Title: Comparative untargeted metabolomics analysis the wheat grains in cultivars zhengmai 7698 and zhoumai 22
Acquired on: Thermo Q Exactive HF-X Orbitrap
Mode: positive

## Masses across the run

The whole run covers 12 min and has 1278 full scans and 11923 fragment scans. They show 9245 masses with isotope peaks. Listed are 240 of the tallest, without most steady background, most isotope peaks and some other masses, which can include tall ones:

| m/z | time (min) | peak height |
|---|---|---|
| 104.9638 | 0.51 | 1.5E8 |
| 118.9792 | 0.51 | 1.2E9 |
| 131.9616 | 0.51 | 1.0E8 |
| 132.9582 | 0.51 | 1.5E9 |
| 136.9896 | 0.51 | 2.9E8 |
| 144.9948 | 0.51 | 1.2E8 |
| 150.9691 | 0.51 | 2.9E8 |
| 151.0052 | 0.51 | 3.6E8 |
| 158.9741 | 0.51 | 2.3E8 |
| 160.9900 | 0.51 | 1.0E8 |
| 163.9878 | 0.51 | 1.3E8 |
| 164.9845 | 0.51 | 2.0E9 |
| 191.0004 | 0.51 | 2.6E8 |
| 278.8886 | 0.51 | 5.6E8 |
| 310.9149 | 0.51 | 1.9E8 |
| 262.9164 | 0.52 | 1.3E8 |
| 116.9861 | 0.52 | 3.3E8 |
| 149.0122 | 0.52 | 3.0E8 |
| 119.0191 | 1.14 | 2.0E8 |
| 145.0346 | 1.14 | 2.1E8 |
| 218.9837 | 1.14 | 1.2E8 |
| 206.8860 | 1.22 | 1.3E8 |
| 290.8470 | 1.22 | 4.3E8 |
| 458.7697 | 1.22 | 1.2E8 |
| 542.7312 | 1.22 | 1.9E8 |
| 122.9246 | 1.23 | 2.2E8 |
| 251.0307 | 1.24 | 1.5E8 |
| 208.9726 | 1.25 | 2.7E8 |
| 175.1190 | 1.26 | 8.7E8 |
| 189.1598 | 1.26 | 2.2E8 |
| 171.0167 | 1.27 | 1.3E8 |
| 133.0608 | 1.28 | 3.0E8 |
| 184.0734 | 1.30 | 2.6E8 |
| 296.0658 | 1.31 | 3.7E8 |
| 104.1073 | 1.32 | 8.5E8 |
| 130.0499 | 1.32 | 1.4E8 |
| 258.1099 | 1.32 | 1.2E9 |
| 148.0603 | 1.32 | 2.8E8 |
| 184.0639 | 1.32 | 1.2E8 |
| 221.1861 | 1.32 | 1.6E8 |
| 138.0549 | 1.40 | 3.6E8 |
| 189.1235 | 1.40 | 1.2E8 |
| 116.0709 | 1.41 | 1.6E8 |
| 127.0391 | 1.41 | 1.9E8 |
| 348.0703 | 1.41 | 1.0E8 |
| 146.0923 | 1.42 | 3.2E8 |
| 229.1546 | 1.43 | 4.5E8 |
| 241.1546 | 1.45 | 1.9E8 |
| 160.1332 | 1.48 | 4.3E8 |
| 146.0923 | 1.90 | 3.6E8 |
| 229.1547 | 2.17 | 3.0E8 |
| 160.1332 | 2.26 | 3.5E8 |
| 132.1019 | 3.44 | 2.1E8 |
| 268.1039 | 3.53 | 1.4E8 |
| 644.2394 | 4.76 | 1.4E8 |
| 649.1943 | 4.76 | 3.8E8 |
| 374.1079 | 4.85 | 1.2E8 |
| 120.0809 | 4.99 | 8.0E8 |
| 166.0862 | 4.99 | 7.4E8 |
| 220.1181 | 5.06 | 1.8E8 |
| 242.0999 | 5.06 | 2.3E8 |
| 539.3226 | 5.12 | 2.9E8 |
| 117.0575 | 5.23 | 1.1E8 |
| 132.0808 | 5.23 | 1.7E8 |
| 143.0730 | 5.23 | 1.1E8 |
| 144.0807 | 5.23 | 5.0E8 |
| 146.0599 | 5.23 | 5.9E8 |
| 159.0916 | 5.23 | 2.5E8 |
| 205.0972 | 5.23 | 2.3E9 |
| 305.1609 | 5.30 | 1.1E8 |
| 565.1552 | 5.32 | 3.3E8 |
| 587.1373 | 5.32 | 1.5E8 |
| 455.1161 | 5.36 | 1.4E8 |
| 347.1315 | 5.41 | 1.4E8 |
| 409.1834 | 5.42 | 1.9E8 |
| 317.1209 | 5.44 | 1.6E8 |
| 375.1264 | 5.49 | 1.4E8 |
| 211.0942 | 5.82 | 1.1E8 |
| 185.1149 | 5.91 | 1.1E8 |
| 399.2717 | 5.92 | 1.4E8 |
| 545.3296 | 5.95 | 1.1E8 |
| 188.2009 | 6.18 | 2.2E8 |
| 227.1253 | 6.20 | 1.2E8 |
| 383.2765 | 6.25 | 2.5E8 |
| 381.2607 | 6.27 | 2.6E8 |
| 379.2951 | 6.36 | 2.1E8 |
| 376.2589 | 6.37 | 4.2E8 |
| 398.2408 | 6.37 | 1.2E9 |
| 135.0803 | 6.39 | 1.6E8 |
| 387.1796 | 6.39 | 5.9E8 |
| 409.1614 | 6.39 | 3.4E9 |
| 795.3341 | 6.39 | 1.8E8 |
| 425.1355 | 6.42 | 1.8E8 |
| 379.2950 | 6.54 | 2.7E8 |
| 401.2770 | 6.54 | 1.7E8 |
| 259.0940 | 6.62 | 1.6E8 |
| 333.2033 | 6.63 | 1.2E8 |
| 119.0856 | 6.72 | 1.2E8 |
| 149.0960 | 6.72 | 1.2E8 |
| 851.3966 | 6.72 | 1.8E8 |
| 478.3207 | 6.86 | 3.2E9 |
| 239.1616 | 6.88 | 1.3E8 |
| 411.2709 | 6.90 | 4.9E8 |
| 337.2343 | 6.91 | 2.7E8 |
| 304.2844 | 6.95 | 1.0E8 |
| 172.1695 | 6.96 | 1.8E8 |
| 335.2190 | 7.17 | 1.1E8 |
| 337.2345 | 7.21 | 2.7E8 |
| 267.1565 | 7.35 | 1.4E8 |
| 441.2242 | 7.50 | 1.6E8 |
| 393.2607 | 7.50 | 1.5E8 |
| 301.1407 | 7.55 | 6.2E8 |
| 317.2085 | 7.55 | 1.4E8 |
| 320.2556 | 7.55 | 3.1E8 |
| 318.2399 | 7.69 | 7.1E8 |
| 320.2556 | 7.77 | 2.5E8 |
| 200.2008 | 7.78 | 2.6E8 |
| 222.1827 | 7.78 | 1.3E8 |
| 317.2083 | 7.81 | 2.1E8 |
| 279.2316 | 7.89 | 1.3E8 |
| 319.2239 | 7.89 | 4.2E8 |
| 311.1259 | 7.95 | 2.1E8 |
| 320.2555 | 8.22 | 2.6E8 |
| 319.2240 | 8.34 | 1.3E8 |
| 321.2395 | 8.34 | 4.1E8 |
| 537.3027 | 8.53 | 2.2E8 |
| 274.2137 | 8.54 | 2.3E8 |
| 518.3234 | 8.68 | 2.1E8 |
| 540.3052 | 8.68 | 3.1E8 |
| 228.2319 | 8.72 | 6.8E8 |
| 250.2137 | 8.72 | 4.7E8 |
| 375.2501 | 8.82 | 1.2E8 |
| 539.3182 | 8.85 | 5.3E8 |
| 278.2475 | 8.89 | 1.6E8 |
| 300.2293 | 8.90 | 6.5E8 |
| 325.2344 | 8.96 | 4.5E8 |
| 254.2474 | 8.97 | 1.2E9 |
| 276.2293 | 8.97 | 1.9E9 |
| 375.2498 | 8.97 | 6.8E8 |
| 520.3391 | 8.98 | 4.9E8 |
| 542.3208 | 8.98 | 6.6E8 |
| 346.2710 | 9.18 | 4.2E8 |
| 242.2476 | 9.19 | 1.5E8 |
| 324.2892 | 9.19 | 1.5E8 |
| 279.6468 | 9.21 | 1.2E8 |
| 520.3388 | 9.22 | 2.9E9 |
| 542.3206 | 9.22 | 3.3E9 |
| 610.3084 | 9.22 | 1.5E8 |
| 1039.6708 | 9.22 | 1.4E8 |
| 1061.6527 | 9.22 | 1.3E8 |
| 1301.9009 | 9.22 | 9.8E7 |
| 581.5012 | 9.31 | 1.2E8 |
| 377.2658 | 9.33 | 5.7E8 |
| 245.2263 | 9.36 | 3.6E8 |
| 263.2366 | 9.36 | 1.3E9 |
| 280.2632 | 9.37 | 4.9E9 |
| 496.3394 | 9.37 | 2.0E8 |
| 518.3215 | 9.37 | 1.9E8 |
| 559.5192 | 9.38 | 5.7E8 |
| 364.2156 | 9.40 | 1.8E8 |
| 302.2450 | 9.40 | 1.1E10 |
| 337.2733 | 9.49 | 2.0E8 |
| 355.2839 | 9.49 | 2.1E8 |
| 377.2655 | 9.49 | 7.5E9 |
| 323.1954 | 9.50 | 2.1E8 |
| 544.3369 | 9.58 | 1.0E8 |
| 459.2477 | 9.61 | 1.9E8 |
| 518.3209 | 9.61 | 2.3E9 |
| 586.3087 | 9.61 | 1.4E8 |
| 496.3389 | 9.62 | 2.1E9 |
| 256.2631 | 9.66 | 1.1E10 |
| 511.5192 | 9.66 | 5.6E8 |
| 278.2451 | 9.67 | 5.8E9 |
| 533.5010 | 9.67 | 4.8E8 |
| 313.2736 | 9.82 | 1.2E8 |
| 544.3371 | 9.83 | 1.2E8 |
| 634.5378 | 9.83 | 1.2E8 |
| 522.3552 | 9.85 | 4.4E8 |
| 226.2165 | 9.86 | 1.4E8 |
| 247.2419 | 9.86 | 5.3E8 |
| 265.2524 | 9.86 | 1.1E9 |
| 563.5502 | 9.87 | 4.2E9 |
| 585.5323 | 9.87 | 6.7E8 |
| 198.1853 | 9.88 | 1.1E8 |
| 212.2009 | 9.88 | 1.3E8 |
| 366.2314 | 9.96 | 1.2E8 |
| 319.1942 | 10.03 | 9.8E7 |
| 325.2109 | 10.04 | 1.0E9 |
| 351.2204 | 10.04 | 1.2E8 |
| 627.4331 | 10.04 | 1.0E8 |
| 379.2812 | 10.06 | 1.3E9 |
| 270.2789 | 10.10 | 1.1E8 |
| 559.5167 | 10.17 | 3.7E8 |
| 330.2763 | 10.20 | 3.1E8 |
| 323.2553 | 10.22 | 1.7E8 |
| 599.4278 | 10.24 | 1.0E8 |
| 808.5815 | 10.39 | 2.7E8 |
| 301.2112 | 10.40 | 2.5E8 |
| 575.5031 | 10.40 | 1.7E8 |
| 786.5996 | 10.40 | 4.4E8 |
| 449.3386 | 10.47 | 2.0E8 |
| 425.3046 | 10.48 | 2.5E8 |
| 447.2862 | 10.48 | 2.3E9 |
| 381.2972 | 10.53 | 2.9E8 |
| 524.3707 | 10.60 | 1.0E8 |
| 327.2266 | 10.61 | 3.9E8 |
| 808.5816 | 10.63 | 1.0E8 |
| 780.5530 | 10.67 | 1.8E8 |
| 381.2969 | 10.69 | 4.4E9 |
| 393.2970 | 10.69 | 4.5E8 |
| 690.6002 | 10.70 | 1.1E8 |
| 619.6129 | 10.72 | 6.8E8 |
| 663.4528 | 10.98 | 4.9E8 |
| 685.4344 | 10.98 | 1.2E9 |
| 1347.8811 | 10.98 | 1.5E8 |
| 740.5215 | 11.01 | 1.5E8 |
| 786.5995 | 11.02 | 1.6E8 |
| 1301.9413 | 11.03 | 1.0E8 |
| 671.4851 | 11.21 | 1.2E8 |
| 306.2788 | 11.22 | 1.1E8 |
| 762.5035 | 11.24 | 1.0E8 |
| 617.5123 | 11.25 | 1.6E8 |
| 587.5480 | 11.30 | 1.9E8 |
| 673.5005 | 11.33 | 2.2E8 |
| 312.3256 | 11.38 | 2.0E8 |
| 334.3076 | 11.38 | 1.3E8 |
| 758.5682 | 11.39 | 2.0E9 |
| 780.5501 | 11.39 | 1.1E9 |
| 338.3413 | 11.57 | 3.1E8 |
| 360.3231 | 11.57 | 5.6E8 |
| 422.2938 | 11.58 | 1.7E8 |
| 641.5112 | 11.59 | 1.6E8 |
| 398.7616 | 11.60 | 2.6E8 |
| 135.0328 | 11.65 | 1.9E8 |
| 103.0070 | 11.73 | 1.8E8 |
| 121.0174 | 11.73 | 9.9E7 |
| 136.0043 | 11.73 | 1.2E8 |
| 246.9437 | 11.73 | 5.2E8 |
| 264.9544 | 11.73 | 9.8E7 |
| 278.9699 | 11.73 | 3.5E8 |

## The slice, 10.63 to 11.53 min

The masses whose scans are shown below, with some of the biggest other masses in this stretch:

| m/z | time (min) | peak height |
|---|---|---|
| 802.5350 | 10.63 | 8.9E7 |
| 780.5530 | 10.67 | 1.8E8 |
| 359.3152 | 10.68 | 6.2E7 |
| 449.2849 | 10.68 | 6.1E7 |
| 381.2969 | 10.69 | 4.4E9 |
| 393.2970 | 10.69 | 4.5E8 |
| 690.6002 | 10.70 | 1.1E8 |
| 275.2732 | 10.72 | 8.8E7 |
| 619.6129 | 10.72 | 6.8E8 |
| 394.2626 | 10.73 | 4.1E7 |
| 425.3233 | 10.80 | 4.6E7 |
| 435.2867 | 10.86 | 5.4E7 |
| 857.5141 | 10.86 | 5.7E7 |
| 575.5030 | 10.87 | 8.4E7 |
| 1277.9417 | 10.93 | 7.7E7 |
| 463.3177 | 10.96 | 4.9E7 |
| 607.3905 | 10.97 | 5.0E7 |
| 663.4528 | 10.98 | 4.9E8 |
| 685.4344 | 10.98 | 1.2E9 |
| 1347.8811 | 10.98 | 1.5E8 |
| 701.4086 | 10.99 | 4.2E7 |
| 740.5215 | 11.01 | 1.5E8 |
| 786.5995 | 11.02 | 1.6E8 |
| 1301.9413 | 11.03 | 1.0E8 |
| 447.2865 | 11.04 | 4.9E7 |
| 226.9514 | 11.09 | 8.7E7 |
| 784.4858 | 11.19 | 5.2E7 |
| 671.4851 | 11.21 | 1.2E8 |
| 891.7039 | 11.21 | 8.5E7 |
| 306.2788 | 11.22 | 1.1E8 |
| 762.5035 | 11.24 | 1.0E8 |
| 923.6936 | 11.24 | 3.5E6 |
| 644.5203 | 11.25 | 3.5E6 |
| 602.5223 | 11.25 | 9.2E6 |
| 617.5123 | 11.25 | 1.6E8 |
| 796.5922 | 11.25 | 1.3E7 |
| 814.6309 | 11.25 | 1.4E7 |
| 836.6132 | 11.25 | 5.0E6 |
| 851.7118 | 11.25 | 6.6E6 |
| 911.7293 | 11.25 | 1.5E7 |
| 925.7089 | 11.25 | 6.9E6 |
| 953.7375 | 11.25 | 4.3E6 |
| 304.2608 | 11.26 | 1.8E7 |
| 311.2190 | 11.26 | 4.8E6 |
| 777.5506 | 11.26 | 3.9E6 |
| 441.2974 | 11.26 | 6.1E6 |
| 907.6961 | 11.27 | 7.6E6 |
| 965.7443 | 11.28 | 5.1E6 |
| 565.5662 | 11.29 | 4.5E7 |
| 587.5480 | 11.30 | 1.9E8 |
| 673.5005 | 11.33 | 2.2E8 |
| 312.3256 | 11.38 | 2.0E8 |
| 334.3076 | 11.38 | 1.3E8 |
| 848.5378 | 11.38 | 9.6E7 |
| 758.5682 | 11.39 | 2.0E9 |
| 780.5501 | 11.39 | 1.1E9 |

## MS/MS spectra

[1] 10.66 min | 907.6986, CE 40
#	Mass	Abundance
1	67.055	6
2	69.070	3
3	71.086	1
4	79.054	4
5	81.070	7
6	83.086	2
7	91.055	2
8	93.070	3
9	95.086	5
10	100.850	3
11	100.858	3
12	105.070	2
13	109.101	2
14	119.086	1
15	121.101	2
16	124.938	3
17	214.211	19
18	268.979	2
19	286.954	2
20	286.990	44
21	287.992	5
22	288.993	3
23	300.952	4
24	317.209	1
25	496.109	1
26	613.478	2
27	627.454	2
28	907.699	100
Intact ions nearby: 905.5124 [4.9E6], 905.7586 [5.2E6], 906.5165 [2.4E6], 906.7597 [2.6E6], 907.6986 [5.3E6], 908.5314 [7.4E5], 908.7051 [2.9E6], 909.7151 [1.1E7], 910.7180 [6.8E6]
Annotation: Fragments with one fitting formula: 95.086 C7H11+, 93.070 C7H9+, 81.070 C6H9+, 79.054 C6H7+, 69.070 C5H9+, 67.055 C5H7+. No formula scored well. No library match.

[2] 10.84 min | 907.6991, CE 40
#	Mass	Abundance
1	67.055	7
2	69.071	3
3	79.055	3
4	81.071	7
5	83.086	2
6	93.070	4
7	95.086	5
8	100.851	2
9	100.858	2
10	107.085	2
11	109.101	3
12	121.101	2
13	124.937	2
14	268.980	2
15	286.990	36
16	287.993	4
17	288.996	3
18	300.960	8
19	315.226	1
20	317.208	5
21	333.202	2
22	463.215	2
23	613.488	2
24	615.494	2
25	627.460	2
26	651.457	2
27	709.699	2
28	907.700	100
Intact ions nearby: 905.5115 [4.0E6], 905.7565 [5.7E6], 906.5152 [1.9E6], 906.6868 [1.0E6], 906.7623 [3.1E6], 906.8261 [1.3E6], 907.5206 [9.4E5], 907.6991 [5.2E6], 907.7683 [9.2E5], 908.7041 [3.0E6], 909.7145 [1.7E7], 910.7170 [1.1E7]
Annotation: Fragments with one fitting formula: 109.101 C8H13+, 107.085 C8H11+, 95.086 C7H11+, 93.070 C7H9+, 83.086 C6H11+, 81.071 C6H9+, 79.055 C6H7+, 69.071 C5H9+, 67.055 C5H7+. No formula scored well. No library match.

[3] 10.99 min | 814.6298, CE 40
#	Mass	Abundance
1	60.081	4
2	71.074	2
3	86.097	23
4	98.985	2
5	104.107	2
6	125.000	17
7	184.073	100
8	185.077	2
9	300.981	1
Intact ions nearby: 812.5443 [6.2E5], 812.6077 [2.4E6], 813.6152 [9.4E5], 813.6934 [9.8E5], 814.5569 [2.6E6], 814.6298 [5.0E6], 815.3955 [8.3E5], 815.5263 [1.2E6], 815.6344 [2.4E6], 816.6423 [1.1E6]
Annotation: PC 38:2, C46H88NO8P, [M+H]+; phosphatidylcholine by its class-specific fragments. Sum composition; the individual chains are not resolved.
Peak assignments: 60.081 = C3H10N+; 86.097 = C5H12N+; 125.000 = C2H6O4P+; 184.073 = C5H15NO4P+

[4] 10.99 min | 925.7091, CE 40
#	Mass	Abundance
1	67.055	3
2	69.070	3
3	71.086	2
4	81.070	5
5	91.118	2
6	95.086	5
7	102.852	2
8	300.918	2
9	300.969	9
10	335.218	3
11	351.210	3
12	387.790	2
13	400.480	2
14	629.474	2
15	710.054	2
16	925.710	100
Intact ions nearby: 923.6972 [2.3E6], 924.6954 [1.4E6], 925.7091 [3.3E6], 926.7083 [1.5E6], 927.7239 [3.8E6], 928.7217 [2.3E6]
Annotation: Fragments with one fitting formula: 95.086 C7H11+, 81.070 C6H9+, 71.086 C5H11+, 69.070 C5H9+, 67.055 C5H7+. No formula scored well. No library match.

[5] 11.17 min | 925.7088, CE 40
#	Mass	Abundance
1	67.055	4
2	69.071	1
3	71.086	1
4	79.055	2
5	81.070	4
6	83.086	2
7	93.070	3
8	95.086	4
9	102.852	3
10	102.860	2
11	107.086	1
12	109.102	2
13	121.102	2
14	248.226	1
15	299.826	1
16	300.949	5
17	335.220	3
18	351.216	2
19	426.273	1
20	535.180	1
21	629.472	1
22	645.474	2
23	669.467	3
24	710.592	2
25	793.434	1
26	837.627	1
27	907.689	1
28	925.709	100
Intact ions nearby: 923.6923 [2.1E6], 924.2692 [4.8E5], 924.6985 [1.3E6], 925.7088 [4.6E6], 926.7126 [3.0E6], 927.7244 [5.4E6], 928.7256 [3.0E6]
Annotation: Fragments with one fitting formula: 121.102 C9H13+, 109.102 C8H13+, 107.086 C8H11+, 95.086 C7H11+, 93.070 C7H9+, 83.086 C6H11+, 81.070 C6H9+, 79.055 C6H7+, 71.086 C5H11+, 69.071 C5H9+, 67.055 C5H7+. No formula scored well. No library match.

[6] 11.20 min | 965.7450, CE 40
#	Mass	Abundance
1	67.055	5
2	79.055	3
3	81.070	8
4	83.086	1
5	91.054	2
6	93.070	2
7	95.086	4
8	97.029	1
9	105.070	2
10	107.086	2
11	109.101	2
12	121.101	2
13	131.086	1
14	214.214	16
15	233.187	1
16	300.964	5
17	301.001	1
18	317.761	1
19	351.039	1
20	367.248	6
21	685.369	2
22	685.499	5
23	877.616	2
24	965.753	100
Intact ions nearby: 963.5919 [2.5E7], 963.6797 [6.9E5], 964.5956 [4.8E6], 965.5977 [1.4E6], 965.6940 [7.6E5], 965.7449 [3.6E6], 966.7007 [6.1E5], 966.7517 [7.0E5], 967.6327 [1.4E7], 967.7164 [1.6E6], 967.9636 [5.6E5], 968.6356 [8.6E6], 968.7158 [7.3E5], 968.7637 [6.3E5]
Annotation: Fragments with one fitting formula: 131.086 C10H11+, 121.101 C9H13+, 109.101 C8H13+, 107.086 C8H11+, 105.070 C8H9+, 97.029 C5H5O2+, 95.086 C7H11+, 93.070 C7H9+, 91.054 C7H7+, 83.086 C6H11+, 81.070 C6H9+, 79.055 C6H7+, 67.055 C5H7+. No formula scored well. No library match.

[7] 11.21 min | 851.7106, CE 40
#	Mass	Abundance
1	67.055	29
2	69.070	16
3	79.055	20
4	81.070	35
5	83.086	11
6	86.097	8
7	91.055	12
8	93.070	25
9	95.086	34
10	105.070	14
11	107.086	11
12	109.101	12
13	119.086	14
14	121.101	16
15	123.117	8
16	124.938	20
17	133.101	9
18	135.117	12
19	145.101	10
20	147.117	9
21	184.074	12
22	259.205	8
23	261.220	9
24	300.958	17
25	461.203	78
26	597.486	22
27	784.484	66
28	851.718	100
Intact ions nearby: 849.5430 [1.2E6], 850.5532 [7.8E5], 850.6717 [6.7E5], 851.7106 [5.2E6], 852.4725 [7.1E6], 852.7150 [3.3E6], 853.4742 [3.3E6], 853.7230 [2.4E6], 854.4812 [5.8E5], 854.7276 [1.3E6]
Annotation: Fragments with one fitting formula: 147.117 C11H15+, 145.101 C11H13+, 135.117 C10H15+, 133.101 C10H13+, 123.117 C9H15+, 121.101 C9H13+, 119.086 C9H11+, 109.101 C8H13+, 107.086 C8H11+, 105.070 C8H9+, 95.086 C7H11+, 93.070 C7H9+, 91.055 C7H7+, 86.097 C5H12N+, 83.086 C6H11+, 81.070 C6H9+, 79.055 C6H7+, 69.070 C5H9+, 67.055 C5H7+. Often a marker: 91.055 (benzyl or tropylium); isomers are possible. No formula scored well. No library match.

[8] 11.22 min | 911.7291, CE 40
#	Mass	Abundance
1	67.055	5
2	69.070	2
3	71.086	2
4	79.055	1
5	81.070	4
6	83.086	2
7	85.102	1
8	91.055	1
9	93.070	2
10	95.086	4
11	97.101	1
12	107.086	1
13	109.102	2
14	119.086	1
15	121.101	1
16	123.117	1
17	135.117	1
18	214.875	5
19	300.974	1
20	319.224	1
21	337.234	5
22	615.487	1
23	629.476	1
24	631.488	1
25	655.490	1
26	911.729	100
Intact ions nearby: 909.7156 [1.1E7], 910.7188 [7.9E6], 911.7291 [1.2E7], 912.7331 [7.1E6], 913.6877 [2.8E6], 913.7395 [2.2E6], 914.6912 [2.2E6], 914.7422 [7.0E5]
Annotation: Tentative composition C55H100NaO8+. Confidence 0.73.
Peak assignments: 67.055 = C5H7+; 69.070 = C5H9+; 71.086 = C5H11+; 79.055 = C6H7+; 81.070 = C6H9+; 83.086 = C6H11+; 85.102 = C6H13+; 91.055 = C7H7+; 93.070 = C7H9+; 95.086 = C7H11+; 97.101 = C7H13+; 107.086 = C8H11+; 109.102 = C8H13+; 119.086 = C9H11+; 121.101 = C9H13+; 123.117 = C9H15+; 135.117 = C10H15+; 337.234 = C18H34NaO4+; 615.487 = C35H67O8+; 629.476 = C37H66NaO6+; 655.490 = C39H68NaO6+; 911.729 = precursor

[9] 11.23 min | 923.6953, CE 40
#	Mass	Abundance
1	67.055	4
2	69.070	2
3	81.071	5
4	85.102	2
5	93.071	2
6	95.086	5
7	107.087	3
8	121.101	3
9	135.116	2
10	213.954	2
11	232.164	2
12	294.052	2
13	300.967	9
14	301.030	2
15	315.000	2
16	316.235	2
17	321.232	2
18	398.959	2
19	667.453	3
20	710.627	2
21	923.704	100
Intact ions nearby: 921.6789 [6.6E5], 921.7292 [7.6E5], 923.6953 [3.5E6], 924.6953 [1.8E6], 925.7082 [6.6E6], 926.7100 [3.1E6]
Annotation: Fragments with one fitting formula: 135.116 C10H15+, 121.101 C9H13+, 107.087 C8H11+, 95.086 C7H11+, 93.071 C7H9+, 85.102 C6H13+, 81.071 C6H9+, 69.070 C5H9+, 67.055 C5H7+. No formula scored well. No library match.

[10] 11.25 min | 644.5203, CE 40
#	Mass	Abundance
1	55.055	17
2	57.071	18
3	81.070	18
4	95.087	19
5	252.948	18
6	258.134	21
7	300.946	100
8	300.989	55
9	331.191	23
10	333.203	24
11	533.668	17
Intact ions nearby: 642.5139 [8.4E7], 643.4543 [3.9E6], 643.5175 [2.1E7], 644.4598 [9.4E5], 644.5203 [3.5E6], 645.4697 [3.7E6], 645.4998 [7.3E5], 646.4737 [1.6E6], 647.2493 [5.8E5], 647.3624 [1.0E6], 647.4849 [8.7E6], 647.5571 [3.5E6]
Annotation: Fragments with one fitting formula: 95.087 C7H11+, 81.070 C6H9+, 57.071 C4H9+, 55.055 C4H7+. No formula scored well. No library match.

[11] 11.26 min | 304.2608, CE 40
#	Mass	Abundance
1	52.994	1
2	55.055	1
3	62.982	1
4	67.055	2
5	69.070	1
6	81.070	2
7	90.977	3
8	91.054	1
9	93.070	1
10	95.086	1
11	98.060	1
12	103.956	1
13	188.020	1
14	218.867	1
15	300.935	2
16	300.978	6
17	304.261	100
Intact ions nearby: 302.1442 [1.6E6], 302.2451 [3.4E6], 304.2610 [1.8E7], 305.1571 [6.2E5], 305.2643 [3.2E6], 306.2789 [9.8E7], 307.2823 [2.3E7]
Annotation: Fragments with one fitting formula: 95.086 C7H11+, 93.070 C7H9+, 91.054 C7H7+, 81.070 C6H9+, 69.070 C5H9+, 67.055 C5H7+, 55.055 C4H7+. No formula scored well. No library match.

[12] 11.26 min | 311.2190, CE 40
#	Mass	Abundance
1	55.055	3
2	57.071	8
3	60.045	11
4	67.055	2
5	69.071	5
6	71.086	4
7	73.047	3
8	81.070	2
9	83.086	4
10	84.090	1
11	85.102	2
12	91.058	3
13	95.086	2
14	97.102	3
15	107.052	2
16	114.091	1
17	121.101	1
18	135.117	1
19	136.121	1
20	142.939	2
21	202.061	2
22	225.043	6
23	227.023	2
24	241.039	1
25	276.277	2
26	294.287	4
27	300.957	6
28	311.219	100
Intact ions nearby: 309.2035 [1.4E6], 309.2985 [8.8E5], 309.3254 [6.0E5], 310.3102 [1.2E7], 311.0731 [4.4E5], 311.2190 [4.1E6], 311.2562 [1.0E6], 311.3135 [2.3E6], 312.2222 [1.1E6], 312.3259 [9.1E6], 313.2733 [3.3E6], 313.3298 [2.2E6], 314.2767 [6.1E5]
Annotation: Tentative composition C16H32NaO4+. This scan alone may not settle the call.

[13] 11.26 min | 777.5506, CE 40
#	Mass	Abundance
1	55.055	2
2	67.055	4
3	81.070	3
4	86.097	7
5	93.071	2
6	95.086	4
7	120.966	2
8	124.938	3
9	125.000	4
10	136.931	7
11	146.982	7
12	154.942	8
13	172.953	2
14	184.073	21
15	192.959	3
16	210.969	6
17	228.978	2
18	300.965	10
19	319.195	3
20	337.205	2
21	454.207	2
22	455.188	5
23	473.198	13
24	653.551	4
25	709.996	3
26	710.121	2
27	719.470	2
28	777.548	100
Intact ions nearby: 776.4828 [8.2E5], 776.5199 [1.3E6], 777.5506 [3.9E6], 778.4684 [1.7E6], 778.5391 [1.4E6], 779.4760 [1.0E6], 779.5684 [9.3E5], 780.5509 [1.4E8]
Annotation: Fragments with one fitting formula: 95.086 C7H11+, 93.071 C7H9+, 86.097 C5H12N+, 81.070 C6H9+, 67.055 C5H7+, 55.055 C4H7+. No formula scored well. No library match.

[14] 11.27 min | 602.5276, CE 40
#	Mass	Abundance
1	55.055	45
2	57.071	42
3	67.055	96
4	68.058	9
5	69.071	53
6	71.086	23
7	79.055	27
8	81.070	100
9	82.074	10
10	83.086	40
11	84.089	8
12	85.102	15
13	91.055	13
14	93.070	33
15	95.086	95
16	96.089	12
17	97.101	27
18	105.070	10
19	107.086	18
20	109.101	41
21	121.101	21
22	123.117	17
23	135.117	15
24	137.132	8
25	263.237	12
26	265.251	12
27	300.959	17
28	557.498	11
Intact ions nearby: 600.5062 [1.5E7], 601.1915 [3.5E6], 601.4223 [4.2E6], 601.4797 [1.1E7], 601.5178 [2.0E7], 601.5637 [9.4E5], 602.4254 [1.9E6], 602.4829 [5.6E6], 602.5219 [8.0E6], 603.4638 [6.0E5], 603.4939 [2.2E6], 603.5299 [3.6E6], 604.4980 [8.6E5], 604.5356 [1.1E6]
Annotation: Fragments with one fitting formula: 137.132 C10H17+, 135.117 C10H15+, 123.117 C9H15+, 121.101 C9H13+, 109.101 C8H13+, 107.086 C8H11+, 105.070 C8H9+, 97.101 C7H13+, 95.086 C7H11+, 93.070 C7H9+, 91.055 C7H7+, 85.102 C6H13+, 83.086 C6H11+, 81.070 C6H9+, 79.055 C6H7+, 71.086 C5H11+, 69.071 C5H9+, 67.055 C5H7+, 57.071 C4H9+, 55.055 C4H7+. Tentative formulas, best first: C35H73NO4P+, score 0.28; C42H68NO+, score 0.23. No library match.

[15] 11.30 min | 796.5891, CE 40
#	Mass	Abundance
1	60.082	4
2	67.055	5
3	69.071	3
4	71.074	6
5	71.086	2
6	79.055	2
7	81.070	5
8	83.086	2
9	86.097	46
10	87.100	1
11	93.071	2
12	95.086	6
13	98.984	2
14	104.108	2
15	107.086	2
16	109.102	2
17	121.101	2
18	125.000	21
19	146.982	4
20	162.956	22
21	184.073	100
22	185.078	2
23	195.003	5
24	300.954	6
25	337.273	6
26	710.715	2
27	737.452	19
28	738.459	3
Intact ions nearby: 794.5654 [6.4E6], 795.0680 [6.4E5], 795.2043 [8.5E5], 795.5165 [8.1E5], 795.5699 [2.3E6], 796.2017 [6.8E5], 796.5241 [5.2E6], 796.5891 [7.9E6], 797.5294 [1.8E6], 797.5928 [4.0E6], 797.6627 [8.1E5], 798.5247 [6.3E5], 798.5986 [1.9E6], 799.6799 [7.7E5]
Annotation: Tentative composition C45H83NO8P+.
Peak assignments: 60.082 = C3H10N+; 67.055 = C5H7+; 81.070 = C6H9+; 86.097 = C5H12N+; 95.086 = C7H11+; 125.000 = C2H6O4P+; 184.073 = C5H15NO4P+; 337.273 = C21H37O3+

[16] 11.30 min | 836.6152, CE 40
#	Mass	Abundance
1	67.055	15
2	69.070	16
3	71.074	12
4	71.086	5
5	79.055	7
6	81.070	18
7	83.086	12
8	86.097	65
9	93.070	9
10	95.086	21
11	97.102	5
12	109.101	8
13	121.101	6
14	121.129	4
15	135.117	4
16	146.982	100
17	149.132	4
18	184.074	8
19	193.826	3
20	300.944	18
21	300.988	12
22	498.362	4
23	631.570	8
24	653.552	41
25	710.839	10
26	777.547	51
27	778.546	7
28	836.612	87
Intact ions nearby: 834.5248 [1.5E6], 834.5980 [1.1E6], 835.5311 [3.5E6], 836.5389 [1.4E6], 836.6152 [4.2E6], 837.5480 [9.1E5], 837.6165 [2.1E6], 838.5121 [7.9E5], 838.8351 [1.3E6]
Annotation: This mass peaks at the same time as that of scan 3, and together they fit one molecule, C46H88NO8P, as [M+H]+ there and [M+Na]+ here. [M+Na]+ of PC 38:2, C46H88NO8P. This ion alone may not settle the call. Confidence 0.92.
Peak assignments: 67.055 = C5H7+; 69.070 = C5H9+; 71.086 = C5H11+; 79.055 = C6H7+; 81.070 = C6H9+; 83.086 = C6H11+; 86.097 = C5H12N+; 93.070 = C7H9+; 95.086 = C7H11+; 97.102 = C7H13+; 109.101 = C8H13+; 121.101 = C9H13+; 135.117 = C10H15+; 146.982 = C2H5NaO4P+; 149.132 = C11H17+; 836.612 = precursor

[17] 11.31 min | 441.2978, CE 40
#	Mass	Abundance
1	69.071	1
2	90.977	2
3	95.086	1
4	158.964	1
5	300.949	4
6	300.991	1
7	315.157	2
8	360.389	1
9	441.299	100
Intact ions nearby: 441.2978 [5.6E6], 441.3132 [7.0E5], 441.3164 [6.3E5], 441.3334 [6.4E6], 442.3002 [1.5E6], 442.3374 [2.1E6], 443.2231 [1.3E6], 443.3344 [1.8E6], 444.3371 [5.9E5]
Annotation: Tentative composition C26H42NaO4+. The spectrum may be mixed.

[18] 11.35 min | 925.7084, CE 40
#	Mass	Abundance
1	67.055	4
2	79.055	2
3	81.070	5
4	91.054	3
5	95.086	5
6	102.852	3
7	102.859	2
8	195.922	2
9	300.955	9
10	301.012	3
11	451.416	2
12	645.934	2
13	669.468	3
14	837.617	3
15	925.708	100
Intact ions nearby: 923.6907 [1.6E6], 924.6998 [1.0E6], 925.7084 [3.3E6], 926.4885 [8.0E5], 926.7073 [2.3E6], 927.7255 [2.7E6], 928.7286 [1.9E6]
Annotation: Fragments with one fitting formula: 95.086 C7H11+, 91.054 C7H7+, 81.070 C6H9+, 79.055 C6H7+, 67.055 C5H7+. Often a marker: 91.054 (benzyl or tropylium); isomers are possible. No formula scored well. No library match.

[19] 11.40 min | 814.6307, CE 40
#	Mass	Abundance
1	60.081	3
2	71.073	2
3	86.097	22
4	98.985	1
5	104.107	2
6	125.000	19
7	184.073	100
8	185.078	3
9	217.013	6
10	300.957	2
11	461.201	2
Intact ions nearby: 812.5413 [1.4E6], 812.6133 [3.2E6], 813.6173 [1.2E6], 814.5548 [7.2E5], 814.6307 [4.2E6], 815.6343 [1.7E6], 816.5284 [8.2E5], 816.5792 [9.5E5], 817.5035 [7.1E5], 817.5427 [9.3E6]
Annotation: PC 38:2, C46H88NO8P, [M+H]+; phosphatidylcholine by its class-specific fragments. Sum composition; the individual chains are not resolved.
Peak assignments: 86.097 = C5H12N+; 125.000 = C2H6O4P+; 184.073 = C5H15NO4P+

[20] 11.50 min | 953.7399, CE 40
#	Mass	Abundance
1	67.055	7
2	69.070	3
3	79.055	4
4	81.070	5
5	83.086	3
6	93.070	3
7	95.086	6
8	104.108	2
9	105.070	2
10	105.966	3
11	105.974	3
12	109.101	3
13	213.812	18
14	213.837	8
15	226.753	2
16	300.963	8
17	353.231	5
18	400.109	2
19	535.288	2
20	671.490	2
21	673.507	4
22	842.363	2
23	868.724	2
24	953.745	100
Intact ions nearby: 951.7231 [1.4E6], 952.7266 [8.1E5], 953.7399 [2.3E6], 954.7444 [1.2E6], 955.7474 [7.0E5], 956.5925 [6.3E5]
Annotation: Fragments with one fitting formula: 109.101 C8H13+, 105.070 C8H9+, 104.108 C5H14NO+, 95.086 C7H11+, 93.070 C7H9+, 83.086 C6H11+, 81.070 C6H9+, 79.055 C6H7+, 69.070 C5H9+, 67.055 C5H7+. No formula scored well. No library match.

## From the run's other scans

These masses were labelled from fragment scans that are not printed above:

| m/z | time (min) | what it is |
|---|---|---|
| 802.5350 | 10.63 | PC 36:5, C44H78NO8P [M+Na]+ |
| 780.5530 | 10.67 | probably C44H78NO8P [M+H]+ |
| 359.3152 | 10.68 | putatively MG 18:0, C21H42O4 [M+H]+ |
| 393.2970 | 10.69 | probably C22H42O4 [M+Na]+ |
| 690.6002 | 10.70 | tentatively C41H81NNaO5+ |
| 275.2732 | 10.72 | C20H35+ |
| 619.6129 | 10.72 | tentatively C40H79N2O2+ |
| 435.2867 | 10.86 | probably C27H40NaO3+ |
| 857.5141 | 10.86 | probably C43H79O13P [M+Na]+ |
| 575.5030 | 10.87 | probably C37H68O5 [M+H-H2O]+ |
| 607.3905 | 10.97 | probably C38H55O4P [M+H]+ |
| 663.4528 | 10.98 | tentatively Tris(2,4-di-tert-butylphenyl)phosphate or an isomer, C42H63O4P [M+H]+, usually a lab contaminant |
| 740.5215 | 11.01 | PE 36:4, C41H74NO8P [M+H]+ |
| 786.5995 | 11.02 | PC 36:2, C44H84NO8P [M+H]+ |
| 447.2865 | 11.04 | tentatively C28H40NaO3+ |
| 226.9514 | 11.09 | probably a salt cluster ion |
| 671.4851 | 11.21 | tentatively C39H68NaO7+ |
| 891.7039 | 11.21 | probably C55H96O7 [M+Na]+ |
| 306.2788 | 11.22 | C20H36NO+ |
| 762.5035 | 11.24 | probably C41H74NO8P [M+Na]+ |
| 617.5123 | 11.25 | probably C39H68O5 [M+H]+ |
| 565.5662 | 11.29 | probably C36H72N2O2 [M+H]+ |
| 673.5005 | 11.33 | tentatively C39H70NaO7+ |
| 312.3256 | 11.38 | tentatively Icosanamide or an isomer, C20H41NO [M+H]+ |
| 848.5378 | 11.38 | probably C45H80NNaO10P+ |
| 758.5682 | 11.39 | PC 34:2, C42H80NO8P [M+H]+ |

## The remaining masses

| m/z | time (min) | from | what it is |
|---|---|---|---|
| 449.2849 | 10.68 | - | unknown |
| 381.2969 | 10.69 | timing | probably [M+Na]+ of the molecule that gives 359.3152 (putatively MG 18:0) |
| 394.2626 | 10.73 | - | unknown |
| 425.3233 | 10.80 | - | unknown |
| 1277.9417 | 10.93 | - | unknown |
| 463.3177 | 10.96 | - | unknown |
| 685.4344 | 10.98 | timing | probably [M+Na]+ of the molecule that gives 663.4528 (tentatively Tris(2,4-di-tert-butylphenyl)phosphate or an isomer), usually a lab contaminant |
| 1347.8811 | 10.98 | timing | probably [2M+Na]+ of the molecule that gives 663.4528 (tentatively Tris(2,4-di-tert-butylphenyl)phosphate or an isomer), usually a lab contaminant |
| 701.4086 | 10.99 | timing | probably [M+K]+ of the molecule that gives 663.4528 (tentatively Tris(2,4-di-tert-butylphenyl)phosphate or an isomer), usually a lab contaminant |
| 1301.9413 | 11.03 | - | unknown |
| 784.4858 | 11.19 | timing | probably [M+2Na-H]+ of the molecule that gives 762.5035 (C41H74NO8P) |
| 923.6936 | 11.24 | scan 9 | unknown |
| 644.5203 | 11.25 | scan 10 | unknown |
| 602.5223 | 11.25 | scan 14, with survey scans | probably an isotope peak of 601.5178 |
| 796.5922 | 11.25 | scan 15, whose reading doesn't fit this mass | unknown |
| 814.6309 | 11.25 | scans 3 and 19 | PC 38:2, C46H88NO8P [M+H]+ |
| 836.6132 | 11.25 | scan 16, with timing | probably [M+Na]+ of the molecule that gives 814.6309 (PC 38:2) |
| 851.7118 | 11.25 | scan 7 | unknown |
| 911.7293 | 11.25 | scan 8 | tentatively C55H100NaO8+ |
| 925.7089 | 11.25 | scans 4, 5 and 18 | unknown |
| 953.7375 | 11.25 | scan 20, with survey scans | probably an isotope peak of 951.7247 |
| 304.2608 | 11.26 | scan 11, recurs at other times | unknown (perhaps background, or a peak's tail) |
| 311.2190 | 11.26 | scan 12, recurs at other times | tentatively C16H32NaO4+ (perhaps background, or a peak's tail) |
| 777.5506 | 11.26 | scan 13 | unknown |
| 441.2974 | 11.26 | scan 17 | tentatively C26H42NaO4+ (the spectrum may be mixed) |
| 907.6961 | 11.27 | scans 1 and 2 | unknown |
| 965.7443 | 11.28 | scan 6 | unknown |
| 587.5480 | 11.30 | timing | probably [M+Na]+ of the molecule that gives 565.5662 (C36H72N2O2) |
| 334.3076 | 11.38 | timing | probably [M+Na]+ of the molecule that gives 312.3256 (tentatively Icosanamide or an isomer) |
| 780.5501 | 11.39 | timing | probably [M+Na]+ of the molecule that gives 758.5682 (PC 34:2) |

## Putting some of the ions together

- At 10.68 min, 2 masses probably come from one molecule, putatively MG 18:0 (C21H42O4): 359.3152 [M+H]+ and 381.2969 [M+Na]+.
- At 10.98 min, 4 masses probably come from one molecule, tentatively Tris(2,4-di-tert-butylphenyl)phosphate or an isomer (C42H63O4P), usually a lab contaminant: 663.4528 [M+H]+, 685.4344 [M+Na]+, 701.4086 [M+K]+ and 1347.8811 [2M+Na]+.
- At 11.24 min, 2 masses probably come from one molecule, C41H74NO8P: 762.5035 [M+Na]+ and 784.4858 [M+2Na-H]+.
- At 11.25 min, 2 masses probably come from one molecule, PC 38:2 (C46H88NO8P): 814.6309 [M+H]+ and 836.6132 [M+Na]+.
- At 11.29 min, 2 masses probably come from one molecule, C36H72N2O2: 565.5662 [M+H]+ and 587.5480 [M+Na]+.
- At 11.38 min, 2 masses probably come from one molecule, tentatively Icosanamide or an isomer (C20H41NO): 312.3256 [M+H]+ and 334.3076 [M+Na]+.
- At 11.39 min, 2 masses probably come from one molecule, PC 34:2 (C42H80NO8P): 758.5682 [M+H]+ and 780.5501 [M+Na]+.